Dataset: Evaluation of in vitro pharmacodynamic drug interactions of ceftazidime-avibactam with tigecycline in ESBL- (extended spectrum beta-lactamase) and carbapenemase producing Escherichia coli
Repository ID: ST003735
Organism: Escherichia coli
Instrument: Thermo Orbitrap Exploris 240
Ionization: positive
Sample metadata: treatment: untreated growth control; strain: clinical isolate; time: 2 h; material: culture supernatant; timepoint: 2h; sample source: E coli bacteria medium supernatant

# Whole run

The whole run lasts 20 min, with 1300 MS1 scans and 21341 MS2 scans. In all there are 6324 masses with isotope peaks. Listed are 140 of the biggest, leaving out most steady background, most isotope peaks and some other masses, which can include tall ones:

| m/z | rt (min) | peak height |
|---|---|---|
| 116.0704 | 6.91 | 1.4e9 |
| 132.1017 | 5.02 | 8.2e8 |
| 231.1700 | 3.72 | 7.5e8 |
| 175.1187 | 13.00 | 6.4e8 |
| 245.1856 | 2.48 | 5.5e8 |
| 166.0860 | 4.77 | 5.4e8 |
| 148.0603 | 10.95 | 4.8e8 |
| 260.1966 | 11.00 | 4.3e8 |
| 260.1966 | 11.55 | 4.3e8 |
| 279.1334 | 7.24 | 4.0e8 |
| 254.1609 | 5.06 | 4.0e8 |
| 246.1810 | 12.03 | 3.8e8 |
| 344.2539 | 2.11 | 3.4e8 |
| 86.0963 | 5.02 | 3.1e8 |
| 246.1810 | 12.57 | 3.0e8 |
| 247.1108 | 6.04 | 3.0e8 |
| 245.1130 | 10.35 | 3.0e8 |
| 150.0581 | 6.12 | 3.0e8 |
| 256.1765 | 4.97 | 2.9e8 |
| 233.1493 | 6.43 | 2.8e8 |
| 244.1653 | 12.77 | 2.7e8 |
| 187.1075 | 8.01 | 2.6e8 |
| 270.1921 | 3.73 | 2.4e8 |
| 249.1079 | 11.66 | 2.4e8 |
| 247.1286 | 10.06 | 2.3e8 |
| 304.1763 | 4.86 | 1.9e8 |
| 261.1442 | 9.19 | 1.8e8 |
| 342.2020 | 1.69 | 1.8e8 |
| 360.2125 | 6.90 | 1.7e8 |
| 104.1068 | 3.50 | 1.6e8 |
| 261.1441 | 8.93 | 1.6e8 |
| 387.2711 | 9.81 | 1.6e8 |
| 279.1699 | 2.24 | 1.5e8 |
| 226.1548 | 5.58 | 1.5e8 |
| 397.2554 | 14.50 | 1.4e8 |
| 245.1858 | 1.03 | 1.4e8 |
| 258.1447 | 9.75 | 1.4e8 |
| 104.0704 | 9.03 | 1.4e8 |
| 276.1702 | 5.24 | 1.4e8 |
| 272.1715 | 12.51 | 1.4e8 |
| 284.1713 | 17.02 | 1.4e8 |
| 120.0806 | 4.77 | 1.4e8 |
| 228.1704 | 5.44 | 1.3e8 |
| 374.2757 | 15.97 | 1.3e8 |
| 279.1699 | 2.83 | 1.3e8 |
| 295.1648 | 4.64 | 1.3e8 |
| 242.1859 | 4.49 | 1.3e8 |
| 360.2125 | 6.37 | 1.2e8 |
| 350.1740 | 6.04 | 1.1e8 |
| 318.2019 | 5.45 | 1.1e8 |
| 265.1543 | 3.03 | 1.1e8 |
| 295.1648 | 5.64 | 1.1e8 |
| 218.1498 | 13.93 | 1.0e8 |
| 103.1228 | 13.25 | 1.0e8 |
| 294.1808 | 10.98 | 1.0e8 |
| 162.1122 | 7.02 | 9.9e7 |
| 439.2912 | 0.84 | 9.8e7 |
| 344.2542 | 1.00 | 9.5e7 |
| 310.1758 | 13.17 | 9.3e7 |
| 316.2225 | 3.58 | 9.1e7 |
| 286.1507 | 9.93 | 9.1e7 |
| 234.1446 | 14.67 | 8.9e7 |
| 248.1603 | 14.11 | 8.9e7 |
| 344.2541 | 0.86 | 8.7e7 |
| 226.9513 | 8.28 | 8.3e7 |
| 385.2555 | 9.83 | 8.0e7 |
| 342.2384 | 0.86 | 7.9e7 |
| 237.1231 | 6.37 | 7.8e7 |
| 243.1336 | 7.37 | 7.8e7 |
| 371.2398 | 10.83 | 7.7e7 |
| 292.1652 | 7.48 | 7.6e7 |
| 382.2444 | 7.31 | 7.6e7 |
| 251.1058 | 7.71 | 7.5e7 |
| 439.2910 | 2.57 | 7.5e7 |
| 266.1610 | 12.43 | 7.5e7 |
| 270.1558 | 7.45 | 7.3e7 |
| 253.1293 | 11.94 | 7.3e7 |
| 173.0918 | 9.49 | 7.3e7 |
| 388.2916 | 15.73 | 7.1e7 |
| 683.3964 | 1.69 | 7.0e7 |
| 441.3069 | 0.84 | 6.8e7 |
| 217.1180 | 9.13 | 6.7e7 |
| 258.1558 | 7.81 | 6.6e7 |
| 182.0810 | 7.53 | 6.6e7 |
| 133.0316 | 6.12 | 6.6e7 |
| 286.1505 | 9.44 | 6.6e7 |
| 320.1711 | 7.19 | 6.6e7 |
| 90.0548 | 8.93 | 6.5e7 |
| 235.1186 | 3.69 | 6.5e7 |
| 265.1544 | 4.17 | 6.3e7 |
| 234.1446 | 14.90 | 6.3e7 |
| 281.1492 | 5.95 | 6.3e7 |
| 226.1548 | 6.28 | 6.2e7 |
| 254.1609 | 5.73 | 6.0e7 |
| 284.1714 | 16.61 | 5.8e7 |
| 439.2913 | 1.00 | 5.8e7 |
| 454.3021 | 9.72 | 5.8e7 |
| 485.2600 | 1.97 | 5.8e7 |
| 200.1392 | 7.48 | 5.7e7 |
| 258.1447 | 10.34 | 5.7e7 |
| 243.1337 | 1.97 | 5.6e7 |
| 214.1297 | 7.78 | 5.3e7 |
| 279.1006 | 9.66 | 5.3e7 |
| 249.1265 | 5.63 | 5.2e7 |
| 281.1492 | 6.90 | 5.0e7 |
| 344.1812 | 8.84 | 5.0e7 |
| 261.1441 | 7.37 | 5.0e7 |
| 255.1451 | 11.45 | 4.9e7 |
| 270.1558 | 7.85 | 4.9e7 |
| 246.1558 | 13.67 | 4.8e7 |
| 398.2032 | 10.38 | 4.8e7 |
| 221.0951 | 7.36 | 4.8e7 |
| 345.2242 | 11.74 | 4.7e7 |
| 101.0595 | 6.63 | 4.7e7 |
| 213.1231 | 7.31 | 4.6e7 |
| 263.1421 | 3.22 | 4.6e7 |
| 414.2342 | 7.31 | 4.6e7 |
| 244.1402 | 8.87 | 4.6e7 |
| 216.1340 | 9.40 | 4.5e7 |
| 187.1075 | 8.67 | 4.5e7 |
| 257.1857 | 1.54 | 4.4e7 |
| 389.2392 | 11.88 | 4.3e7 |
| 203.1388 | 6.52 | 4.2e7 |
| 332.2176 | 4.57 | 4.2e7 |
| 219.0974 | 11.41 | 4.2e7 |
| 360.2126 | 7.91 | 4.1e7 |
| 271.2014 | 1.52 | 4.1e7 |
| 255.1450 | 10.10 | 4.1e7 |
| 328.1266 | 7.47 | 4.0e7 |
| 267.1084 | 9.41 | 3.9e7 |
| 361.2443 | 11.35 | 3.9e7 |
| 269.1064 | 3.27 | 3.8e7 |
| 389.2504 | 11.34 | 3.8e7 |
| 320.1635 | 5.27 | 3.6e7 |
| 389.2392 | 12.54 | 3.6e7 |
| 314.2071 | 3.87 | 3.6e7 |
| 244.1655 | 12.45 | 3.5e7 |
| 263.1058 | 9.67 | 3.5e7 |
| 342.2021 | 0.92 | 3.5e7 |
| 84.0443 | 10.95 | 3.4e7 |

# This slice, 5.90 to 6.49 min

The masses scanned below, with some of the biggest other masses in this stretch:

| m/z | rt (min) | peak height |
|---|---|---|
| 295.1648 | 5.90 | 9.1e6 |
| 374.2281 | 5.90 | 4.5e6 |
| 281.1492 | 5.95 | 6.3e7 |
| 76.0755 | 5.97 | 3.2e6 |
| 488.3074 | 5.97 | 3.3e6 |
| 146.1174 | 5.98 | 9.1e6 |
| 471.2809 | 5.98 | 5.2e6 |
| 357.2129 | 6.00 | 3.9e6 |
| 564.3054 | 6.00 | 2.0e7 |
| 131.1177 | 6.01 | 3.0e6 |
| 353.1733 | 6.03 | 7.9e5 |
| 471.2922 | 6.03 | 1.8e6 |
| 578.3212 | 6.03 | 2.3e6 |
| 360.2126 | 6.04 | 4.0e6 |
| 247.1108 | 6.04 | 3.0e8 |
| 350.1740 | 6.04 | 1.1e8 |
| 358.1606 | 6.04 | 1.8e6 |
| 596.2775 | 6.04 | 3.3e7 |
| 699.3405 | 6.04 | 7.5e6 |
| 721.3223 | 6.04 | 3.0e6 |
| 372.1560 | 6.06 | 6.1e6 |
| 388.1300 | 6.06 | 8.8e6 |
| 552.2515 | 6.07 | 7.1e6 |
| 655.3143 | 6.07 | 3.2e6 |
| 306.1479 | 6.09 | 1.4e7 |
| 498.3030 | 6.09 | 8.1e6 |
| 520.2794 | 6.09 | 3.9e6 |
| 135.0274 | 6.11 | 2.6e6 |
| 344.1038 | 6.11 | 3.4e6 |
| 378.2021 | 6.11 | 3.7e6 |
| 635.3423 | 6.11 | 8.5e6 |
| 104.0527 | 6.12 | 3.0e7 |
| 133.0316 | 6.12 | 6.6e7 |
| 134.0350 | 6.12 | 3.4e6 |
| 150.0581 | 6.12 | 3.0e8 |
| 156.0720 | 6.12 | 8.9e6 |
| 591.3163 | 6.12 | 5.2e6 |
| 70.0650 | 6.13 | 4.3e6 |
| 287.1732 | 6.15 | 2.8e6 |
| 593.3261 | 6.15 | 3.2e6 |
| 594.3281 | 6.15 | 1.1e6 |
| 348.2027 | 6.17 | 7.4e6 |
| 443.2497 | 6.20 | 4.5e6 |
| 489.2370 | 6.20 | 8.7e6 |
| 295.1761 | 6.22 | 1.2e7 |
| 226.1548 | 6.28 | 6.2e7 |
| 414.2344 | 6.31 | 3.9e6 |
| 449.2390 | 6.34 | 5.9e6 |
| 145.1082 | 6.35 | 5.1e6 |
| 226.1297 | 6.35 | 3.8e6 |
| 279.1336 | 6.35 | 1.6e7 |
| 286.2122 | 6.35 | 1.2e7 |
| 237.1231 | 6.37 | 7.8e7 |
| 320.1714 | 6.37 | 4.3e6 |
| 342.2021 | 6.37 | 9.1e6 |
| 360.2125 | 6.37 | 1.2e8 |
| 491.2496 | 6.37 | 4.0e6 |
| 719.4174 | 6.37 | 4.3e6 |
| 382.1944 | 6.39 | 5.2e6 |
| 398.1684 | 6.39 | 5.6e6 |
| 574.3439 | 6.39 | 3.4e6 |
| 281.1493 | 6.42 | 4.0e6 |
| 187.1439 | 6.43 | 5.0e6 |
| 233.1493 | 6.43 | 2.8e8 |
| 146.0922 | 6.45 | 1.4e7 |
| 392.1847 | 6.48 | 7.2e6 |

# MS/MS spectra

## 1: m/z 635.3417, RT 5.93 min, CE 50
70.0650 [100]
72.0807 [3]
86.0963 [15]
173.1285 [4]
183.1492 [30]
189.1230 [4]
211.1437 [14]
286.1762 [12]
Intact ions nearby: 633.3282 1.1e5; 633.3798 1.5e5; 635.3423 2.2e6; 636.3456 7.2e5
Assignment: Small ions: 86.0963 C5H12N+, 70.0650 C4H8N+.

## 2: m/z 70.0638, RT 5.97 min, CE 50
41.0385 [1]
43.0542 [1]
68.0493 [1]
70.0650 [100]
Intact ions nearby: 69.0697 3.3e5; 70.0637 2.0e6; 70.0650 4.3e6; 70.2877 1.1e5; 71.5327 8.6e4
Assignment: Best ion formula, uncertain: C4H8N+.
Annotated peaks:
70.0650 C4H8N+ precursor
43.0542 C3H7+ (loss of HCN)
41.0385 C3H5+ (loss of CH3N)

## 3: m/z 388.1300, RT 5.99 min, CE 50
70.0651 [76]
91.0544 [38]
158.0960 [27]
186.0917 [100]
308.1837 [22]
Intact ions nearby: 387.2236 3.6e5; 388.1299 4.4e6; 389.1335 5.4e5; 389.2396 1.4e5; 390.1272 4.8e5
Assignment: [M+K]+ of C14H27N3O5S; a weak lead is Thr-Val-Met, CSCCC(NC(=O)C(NC(=O)C(N)C(C)O)C(C)C)C(=O)O or something close to it. Another ion of the same compound would help confirm this.
Annotated peaks:
186.0917 C12H12NO+
158.0960 C11H12N+
91.0544 C7H7+
70.0651 C4H8N+

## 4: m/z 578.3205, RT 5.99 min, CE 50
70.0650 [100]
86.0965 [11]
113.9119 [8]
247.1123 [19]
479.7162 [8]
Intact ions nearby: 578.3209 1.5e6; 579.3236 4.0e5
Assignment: Small ions: 86.0965 C5H12N+, 70.0650 C4H8N+.

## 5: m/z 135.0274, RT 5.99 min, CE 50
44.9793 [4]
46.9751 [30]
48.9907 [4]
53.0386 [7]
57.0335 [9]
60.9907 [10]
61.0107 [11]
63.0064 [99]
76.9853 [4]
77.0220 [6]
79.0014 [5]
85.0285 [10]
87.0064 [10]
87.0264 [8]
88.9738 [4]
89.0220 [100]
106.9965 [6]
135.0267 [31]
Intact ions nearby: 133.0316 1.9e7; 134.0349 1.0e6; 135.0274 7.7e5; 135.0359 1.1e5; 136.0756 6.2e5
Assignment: Losses from the precursor: CH2O2 to 89.0220. Small ions: 85.0285 C4H5O2+, 57.0335 C3H5O+.

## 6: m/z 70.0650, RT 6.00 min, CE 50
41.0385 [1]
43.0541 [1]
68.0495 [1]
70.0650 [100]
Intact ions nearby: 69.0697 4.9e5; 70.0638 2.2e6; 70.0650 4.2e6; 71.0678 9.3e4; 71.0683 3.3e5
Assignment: Composition C4H8N+; not identified further. May be an in-source fragment.
Annotated peaks:
70.0650 C4H8N+ precursor
43.0541 C3H7+ (loss of HCN)
41.0385 C3H5+ (loss of CH3N)

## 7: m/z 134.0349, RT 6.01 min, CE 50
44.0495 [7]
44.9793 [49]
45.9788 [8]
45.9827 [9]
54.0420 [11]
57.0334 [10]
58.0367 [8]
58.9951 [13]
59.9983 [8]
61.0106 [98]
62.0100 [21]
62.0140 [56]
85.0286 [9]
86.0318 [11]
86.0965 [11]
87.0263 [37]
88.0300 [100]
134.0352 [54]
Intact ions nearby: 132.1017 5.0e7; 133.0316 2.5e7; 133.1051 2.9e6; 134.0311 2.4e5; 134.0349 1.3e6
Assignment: Losses from the precursor: CH2O2 to 88.0300, CH4S to 86.0318. Small ions: 85.0286 C4H5O2+, 57.0334 C3H5O+, 44.0495 C2H6N+.

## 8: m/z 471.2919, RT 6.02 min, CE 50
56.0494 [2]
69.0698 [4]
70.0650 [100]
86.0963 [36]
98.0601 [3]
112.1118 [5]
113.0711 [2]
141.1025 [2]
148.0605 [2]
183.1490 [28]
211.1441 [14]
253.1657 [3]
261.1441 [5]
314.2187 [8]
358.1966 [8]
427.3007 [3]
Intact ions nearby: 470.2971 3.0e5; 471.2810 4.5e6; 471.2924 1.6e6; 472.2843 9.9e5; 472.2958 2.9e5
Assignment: Best ion formula, uncertain: C21H39N6O6+. The spectrum may be mixed.
Annotated peaks:
358.1966 C16H28N3O6+
314.2187 C14H28N5O3+
261.1441 C11H21N2O5+
211.1441 C11H19N2O2+
183.1490 C10H19N2O+
112.1118 C7H14N+
86.0963 C5H12N+
70.0650 C4H8N+
69.0698 C5H9+

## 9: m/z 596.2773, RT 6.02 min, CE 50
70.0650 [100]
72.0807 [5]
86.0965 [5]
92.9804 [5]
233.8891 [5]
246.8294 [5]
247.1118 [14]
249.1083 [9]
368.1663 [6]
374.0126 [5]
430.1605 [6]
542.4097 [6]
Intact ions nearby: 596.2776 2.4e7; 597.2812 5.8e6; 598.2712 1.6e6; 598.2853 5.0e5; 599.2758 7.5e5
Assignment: Small ions: 86.0965 C5H12N+, 72.0807 C4H10N+, 70.0650 C4H8N+.

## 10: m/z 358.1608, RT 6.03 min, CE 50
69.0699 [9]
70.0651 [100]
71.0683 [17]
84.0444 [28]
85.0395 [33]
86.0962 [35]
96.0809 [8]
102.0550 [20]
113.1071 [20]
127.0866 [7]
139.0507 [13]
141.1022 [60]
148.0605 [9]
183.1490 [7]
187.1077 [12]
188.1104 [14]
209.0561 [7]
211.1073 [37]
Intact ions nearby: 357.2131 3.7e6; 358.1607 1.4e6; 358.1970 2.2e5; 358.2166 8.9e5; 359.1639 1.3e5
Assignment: Ion C15H24N3O7+, likely [M+H]+ of C15H23N3O7; structure open.
Annotated peaks:
211.1073 C10H15N2O3+
209.0561 C9H9N2O4+
187.1077 C8H15N2O3+
183.1490 C10H19N2O+
148.0605 C5H10NO4+
141.1022 C7H13N2O+
139.0507 C6H7N2O2+
127.0866 C6H11N2O+
113.1071 C6H13N2+
102.0550 C4H8NO2+
96.0809 C6H10N+
86.0962 C5H12N+
85.0395 C3H5N2O+
84.0444 C4H6NO+
70.0651 C4H8N+
69.0699 C5H9+

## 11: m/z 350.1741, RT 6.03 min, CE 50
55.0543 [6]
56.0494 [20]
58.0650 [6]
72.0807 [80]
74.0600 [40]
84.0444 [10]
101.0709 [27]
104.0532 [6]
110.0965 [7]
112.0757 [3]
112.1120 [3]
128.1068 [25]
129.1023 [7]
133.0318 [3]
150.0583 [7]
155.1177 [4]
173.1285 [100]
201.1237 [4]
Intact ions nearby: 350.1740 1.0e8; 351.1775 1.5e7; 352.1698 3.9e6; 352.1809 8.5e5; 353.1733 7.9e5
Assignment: Appears at about the same time as scan 3, and the two masses fit one molecule, C14H27N3O5S, as [M+K]+ there and [M+H]+ here. [M+H]+ of C14H27N3O5S; a weak lead is Thr-Val-Met, CSCCC(NC(=O)C(NC(=O)C(N)C(C)O)C(C)C)C(=O)O or something close to it.
Annotated peaks:
173.1285 C8H17N2O2+
150.0583 C5H12NO2S+
129.1023 C6H13N2O+
128.1068 C7H14NO+
110.0965 C7H12N+
104.0532 C4H10NS+
101.0709 C4H9N2O+
84.0444 C4H6NO+
74.0600 C3H8NO+
72.0807 C4H10N+
58.0650 C3H8N+
56.0494 C3H6N+
55.0543 C4H7+

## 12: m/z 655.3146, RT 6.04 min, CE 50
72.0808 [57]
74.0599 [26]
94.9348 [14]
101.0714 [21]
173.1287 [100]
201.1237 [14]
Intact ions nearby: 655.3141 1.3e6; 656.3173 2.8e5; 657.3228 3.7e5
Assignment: Small ions: 173.1287 C8H17N2O2+, 74.0599 C3H8NO+, 72.0808 C4H10N+. Candidate ion formulas, none certain: C27H52N4O10PS+, score 0.18.

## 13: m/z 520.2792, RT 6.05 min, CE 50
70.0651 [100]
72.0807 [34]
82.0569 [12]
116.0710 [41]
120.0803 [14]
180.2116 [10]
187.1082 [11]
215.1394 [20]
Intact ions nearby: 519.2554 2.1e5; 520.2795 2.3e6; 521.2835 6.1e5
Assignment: Small ions: 120.0803 C8H10N+, 116.0710 C5H10NO2+, 72.0807 C4H10N+, 70.0651 C4H8N+.

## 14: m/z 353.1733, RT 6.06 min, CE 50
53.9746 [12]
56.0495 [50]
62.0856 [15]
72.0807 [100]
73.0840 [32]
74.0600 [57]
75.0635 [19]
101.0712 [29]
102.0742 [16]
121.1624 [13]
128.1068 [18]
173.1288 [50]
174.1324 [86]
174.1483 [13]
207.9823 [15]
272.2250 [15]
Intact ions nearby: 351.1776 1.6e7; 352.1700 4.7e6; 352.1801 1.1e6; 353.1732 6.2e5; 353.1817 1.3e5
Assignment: Small ions: 174.1483 C9H20NO2+, 173.1288 C8H17N2O2+, 128.1068 C7H14NO+, 101.0712 C4H9N2O+, 74.0600 C3H8NO+, 72.0807 C4H10N+, 56.0495 C3H6N+.

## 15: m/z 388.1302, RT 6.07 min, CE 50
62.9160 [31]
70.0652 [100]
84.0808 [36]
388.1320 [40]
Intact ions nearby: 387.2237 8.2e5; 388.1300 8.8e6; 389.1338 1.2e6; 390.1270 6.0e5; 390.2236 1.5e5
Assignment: [M+K]+ of C14H27N3O5S; a weak lead is Thr-Val-Met, CSCCC(NC(=O)C(NC(=O)C(N)C(C)O)C(C)C)C(=O)O or something close to it. Another ion of the same compound would help confirm this.
Annotated peaks:
388.1320 C14H27KN3O5S+ precursor
84.0808 C5H10N+
70.0652 C4H8N+

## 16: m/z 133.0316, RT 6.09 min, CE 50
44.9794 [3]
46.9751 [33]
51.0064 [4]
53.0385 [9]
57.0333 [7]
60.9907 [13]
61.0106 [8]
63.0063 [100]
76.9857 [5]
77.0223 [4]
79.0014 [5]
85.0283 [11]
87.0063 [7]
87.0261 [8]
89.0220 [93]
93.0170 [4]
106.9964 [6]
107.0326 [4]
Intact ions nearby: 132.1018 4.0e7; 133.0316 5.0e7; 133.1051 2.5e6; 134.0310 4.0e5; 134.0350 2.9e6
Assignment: Composition C5H9O2S+; not identified further. Another ion of the same compound would help confirm this. Some main peaks are unassigned, so the spectrum may be mixed.

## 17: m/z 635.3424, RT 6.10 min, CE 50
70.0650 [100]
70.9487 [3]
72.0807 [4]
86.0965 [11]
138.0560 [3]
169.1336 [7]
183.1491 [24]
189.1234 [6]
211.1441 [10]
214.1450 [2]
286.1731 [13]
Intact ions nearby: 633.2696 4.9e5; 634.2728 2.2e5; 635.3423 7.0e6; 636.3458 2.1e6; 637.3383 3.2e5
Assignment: Small ions: 169.1336 C9H17N2O+, 86.0965 C5H12N+, 70.0650 C4H8N+.

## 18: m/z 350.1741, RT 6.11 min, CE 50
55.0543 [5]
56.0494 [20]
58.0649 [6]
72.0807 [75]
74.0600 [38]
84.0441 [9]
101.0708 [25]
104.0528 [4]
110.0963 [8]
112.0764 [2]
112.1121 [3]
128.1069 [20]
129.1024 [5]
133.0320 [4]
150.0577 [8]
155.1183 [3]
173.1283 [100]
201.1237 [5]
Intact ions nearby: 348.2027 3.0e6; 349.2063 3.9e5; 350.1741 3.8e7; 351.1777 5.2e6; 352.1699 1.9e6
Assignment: Appears at about the same time as scan 3, and the two masses fit one molecule, C14H27N3O5S, as [M+K]+ there and [M+H]+ here. [M+H]+ of C14H27N3O5S; a weak lead is Thr-Val-Met, CSCCC(NC(=O)C(NC(=O)C(N)C(C)O)C(C)C)C(=O)O or something close to it.
Annotated peaks:
201.1237 C9H17N2O3+
173.1283 C8H17N2O2+
150.0577 C5H12NO2S+
133.0320 C5H9O2S+
129.1024 C6H13N2O+
128.1069 C7H14NO+
110.0963 C7H12N+
101.0708 C4H9N2O+
84.0441 C4H6NO+
74.0600 C3H8NO+
72.0807 C4H10N+
58.0649 C3H8N+
56.0494 C3H6N+
55.0543 C4H7+

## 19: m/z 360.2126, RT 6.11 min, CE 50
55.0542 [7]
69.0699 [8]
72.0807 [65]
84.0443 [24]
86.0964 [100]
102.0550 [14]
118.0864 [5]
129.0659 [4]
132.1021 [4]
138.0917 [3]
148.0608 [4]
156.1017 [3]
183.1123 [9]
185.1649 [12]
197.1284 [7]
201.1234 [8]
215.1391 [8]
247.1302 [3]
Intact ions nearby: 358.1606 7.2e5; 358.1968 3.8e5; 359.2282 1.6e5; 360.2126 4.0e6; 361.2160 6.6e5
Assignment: [M+H]+ of C16H29N3O6; a weak lead is Glu-Val-Leu, CC(C)CC(NC(=O)C(NC(=O)C(N)CCC(=O)O)C(C)C)C(=O)O or something close to it. Class: Polypeptides.
Annotated peaks:
215.1391 C10H19N2O3+
201.1234 C9H17N2O3+
197.1284 C10H17N2O2+
185.1649 C10H21N2O+
183.1123 C9H15N2O2+
148.0608 C5H10NO4+
118.0864 C5H12NO2+
102.0550 C4H8NO2+
86.0964 C5H12N+
84.0443 C4H6NO+
72.0807 C4H10N+
69.0699 C5H9+
55.0542 C4H7+

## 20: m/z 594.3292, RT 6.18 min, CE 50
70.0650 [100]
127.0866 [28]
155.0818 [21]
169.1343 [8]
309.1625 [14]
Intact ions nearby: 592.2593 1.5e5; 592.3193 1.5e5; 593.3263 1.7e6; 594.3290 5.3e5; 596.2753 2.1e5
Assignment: Small ions: 155.0818 C7H11N2O2+, 127.0866 C6H11N2O+, 70.0650 C4H8N+.

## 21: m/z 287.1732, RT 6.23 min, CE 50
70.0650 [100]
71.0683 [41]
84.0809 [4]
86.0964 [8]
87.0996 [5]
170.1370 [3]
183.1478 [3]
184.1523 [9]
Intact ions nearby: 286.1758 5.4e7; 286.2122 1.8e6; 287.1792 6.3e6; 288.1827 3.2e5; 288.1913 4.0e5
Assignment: Small ions: 86.0964 C5H12N+, 70.0650 C4H8N+. The spectrum may be mixed.

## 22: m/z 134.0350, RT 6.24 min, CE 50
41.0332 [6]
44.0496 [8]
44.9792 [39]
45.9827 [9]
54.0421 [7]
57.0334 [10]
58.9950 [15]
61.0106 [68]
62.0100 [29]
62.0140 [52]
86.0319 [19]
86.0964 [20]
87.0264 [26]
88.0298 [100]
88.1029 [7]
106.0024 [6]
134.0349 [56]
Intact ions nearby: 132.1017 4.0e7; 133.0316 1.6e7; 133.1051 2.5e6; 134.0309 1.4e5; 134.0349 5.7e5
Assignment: Losses from the precursor: CH2O2 to 88.0298, CH4S to 86.0319. Small ions: 57.0334 C3H5O+, 44.0496 C2H6N+.

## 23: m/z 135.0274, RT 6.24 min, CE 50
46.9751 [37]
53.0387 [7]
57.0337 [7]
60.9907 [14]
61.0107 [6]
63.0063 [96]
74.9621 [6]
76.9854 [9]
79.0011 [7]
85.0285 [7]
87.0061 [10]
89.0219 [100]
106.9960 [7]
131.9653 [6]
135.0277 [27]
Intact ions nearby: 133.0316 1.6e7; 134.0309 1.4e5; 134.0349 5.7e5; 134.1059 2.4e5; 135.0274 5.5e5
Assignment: Losses from the precursor: CH2O2 to 89.0219. Small ions: 85.0285 C4H5O2+, 57.0337 C3H5O+.

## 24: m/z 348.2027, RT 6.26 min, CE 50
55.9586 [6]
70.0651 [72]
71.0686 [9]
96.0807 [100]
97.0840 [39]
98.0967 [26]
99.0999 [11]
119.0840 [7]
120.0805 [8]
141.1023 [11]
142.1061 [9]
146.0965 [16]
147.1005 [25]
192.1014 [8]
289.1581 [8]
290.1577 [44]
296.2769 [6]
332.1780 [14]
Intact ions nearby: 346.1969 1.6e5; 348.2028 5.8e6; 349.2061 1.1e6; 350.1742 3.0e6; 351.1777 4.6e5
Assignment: Composition C17H26N5O3+; not identified further. This scan alone may not settle the call.
Annotated peaks:
192.1014 C11H14NO2+
146.0965 C10H12N+
141.1023 C7H13N2O+
120.0805 C8H10N+
98.0967 C6H12N+
96.0807 C6H10N+
70.0651 C4H8N+

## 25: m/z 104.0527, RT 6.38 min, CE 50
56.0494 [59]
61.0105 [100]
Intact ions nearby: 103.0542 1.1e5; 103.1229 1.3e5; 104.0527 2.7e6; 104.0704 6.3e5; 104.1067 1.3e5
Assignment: Composition C4H10NS+; not identified further. May be an in-source fragment.
Annotated peaks:
61.0105 C2H5S+ (loss of C2H5N)
56.0494 C3H6N+ (loss of CH4S)

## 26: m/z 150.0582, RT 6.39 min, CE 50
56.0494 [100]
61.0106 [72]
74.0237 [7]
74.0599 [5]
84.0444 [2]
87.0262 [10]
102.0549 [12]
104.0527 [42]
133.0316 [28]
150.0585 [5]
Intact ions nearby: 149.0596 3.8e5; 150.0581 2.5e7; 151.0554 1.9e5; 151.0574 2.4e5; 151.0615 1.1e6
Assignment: [M+H]+, C5H11NO2S, C(=O)(O)C(N)CCSC, Methionine [level 2] Stereochemistry is not determined.
Annotated peaks:
150.0585 C5H12NO2S+ precursor
133.0316 C5H9O2S+ (loss of NH3)
104.0527 C4H10NS+ (loss of CH2O2)
102.0549 C4H8NO2+ (loss of CH4S)
87.0262 C4H7S+ (loss of CH5NO2)
84.0444 C4H6NO+
74.0599 C3H8NO+ (loss of C2H4OS)
74.0237 C2H4NO2+ (loss of C3H8S)
61.0106 C2H5S+ (loss of C3H7NO2)
56.0494 C3H6N+ (loss of C2H6O2S)

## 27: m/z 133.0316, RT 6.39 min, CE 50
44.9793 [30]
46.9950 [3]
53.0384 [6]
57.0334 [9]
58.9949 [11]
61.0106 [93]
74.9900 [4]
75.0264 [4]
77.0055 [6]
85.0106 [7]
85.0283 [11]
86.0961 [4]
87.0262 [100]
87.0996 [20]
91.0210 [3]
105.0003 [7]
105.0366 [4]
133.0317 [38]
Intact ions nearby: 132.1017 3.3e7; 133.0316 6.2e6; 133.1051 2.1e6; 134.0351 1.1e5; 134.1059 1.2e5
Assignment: Elutes with scan 26, and the two masses fit one molecule, C5H11NO2S, as [M+H]+ there and [M+H-NH3]+ here. So this ion is probably C5H9O2S+.
Annotated peaks:
133.0317 C5H9O2S+ precursor
105.0003 C3H5O2S+ (loss of C2H4)
87.0262 C4H7S+ (loss of CH2O2)
85.0283 C4H5O2+ (loss of CH4S)
85.0106 C4H5S+ (loss of CH4O2)
77.0055 C2H5OS+ (loss of C3H4O)
74.9900 C2H3OS+ (loss of C3H6O)
61.0106 C2H5S+ (loss of C3H4O2)
58.9949 C2H3S+ (loss of C3H6O2)
57.0334 C3H5O+ (loss of C2H4OS)
53.0384 C4H5+ (loss of CH4O2S)
44.9793 CHS+ (loss of C4H8O2)

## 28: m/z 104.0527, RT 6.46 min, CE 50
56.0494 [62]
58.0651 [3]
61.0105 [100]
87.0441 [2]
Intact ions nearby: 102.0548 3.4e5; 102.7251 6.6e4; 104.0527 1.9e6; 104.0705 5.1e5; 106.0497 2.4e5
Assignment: Elutes with scan 26, which has this ion among its fragments, so it may be a piece formed before the scan. Going by this scan only: Composition C4H10NS+; not identified further. May be an in-source fragment.
Annotated peaks:
61.0105 C2H5S+ (loss of C2H5N)
56.0494 C3H6N+ (loss of CH4S)

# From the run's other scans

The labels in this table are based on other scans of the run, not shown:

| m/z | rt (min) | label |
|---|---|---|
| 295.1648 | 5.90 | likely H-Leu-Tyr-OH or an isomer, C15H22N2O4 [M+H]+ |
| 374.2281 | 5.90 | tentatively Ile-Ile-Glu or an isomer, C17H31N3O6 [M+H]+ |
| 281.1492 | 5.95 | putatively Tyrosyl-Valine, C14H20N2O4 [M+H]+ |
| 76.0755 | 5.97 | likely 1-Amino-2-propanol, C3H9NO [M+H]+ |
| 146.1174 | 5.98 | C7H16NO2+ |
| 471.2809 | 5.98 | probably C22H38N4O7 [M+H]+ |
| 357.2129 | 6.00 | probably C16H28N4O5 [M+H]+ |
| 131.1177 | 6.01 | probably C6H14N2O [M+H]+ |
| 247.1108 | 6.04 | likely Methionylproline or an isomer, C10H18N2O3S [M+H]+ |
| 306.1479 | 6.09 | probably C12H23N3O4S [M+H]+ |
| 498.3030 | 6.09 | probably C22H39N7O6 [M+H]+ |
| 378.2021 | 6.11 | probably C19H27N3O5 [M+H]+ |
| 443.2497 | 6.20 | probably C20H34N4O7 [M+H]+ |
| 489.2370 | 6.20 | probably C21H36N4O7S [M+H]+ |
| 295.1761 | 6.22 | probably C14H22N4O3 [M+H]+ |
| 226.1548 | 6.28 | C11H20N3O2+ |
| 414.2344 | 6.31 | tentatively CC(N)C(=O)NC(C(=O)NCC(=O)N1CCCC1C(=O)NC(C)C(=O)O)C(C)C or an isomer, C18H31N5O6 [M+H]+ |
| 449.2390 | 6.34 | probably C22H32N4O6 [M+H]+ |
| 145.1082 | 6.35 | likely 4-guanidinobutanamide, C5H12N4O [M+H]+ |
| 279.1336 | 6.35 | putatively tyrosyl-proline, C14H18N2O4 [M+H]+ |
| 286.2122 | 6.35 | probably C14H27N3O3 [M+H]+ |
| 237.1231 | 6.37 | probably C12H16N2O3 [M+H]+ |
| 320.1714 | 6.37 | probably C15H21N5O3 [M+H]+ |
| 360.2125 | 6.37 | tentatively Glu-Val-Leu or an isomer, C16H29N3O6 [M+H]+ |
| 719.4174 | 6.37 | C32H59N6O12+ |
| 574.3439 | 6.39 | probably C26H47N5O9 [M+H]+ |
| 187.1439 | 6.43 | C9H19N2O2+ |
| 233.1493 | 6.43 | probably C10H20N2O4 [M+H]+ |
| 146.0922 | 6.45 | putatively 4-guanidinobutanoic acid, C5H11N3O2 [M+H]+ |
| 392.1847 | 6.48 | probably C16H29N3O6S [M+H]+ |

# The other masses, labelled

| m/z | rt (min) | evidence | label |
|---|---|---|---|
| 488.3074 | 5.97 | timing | probably [M+NH4]+ of the molecule that gives 471.2809 (C22H38N4O7) |
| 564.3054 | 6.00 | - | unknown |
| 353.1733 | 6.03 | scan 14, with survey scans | probably an isotope peak of 350.1740 |
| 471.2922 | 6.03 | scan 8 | tentatively C21H39N6O6+ (the spectrum may be mixed) |
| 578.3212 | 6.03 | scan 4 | unknown |
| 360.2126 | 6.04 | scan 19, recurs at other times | tentatively Glu-Val-Leu or an isomer, C16H29N3O6 [M+H]+ (perhaps background, or a peak's tail) |
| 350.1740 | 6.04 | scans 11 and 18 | tentatively Thr-Val-Met or an isomer, C14H27N3O5S [M+H]+ |
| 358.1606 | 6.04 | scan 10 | probably C15H23N3O7 [M+H]+ |
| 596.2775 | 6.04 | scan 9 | unknown |
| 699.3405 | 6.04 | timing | probably [2M+H]+ of the molecule that gives 350.1740 (tentatively Thr-Val-Met or an isomer) |
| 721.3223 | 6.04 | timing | probably [2M+Na]+ of the molecule that gives 350.1740 (tentatively Thr-Val-Met or an isomer) |
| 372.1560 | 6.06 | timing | probably [M+Na]+ of the molecule that gives 350.1740 (tentatively Thr-Val-Met or an isomer) |
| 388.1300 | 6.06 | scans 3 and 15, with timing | probably [M+K]+ of the molecule that gives 350.1740 (tentatively Thr-Val-Met or an isomer) |
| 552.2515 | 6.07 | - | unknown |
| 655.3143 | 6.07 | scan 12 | unknown |
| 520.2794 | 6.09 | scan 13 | unknown |
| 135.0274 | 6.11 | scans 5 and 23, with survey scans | probably an isotope peak of 133.0316 |
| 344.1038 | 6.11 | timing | probably [M+K]+ of the molecule that gives 306.1479 (C12H23N3O4S) |
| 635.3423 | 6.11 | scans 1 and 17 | unknown |
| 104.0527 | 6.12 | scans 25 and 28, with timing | C4H10NS+, probably an in-source fragment of the molecule that gives 150.0581 (putatively Methionine) |
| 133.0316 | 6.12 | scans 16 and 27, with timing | probably [M+H-NH3]+ of the molecule that gives 150.0581 (putatively Methionine) |
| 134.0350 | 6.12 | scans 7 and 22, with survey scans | probably an isotope peak of 133.0316 |
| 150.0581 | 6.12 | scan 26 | putatively Methionine, C5H11NO2S [M+H]+ |
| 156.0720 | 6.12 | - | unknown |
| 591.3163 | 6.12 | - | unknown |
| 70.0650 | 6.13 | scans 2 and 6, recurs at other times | tentatively C4H8N+ (perhaps background, or a peak's tail) |
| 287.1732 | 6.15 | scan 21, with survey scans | probably an isotope peak of 286.1758 |
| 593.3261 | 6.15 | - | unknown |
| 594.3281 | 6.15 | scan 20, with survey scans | probably an isotope peak of 593.3261 |
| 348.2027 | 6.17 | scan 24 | probably C17H26N5O3+ |
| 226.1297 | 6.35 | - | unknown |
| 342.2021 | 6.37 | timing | probably [M+H-H2O]+ of the molecule that gives 360.2125 (tentatively Glu-Val-Leu or an isomer) |
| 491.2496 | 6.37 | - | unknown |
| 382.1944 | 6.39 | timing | probably [M+Na]+ of the molecule that gives 360.2125 (tentatively Glu-Val-Leu or an isomer) |
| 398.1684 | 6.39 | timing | probably [M+K]+ of the molecule that gives 360.2125 (tentatively Glu-Val-Leu or an isomer) |
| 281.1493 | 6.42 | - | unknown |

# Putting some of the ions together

- At 5.98 min, 2 masses probably come from one molecule, C22H38N4O7: 471.2809 [M+H]+ and 488.3074 [M+NH4]+.
- At 6.04 min, 5 masses probably come from one molecule, tentatively Thr-Val-Met or an isomer (C14H27N3O5S): 350.1740 [M+H]+, 372.1560 [M+Na]+, 388.1300 [M+K]+, 699.3405 [2M+H]+ and 721.3223 [2M+Na]+.
- At 6.09 min, 2 masses probably come from one molecule, C12H23N3O4S: 306.1479 [M+H]+ and 344.1038 [M+K]+.
- At 6.12 min, 3 masses probably come from one molecule, putatively Methionine (C5H11NO2S): 150.0581 [M+H]+, 133.0316 [M+H-NH3]+ and 104.0527 fragment.
- At 6.37 min, 4 masses probably come from one molecule, tentatively Glu-Val-Leu or an isomer (C16H29N3O6): 360.2125 [M+H]+, 382.1944 [M+Na]+, 398.1684 [M+K]+ and 342.2021 [M+H-H2O]+.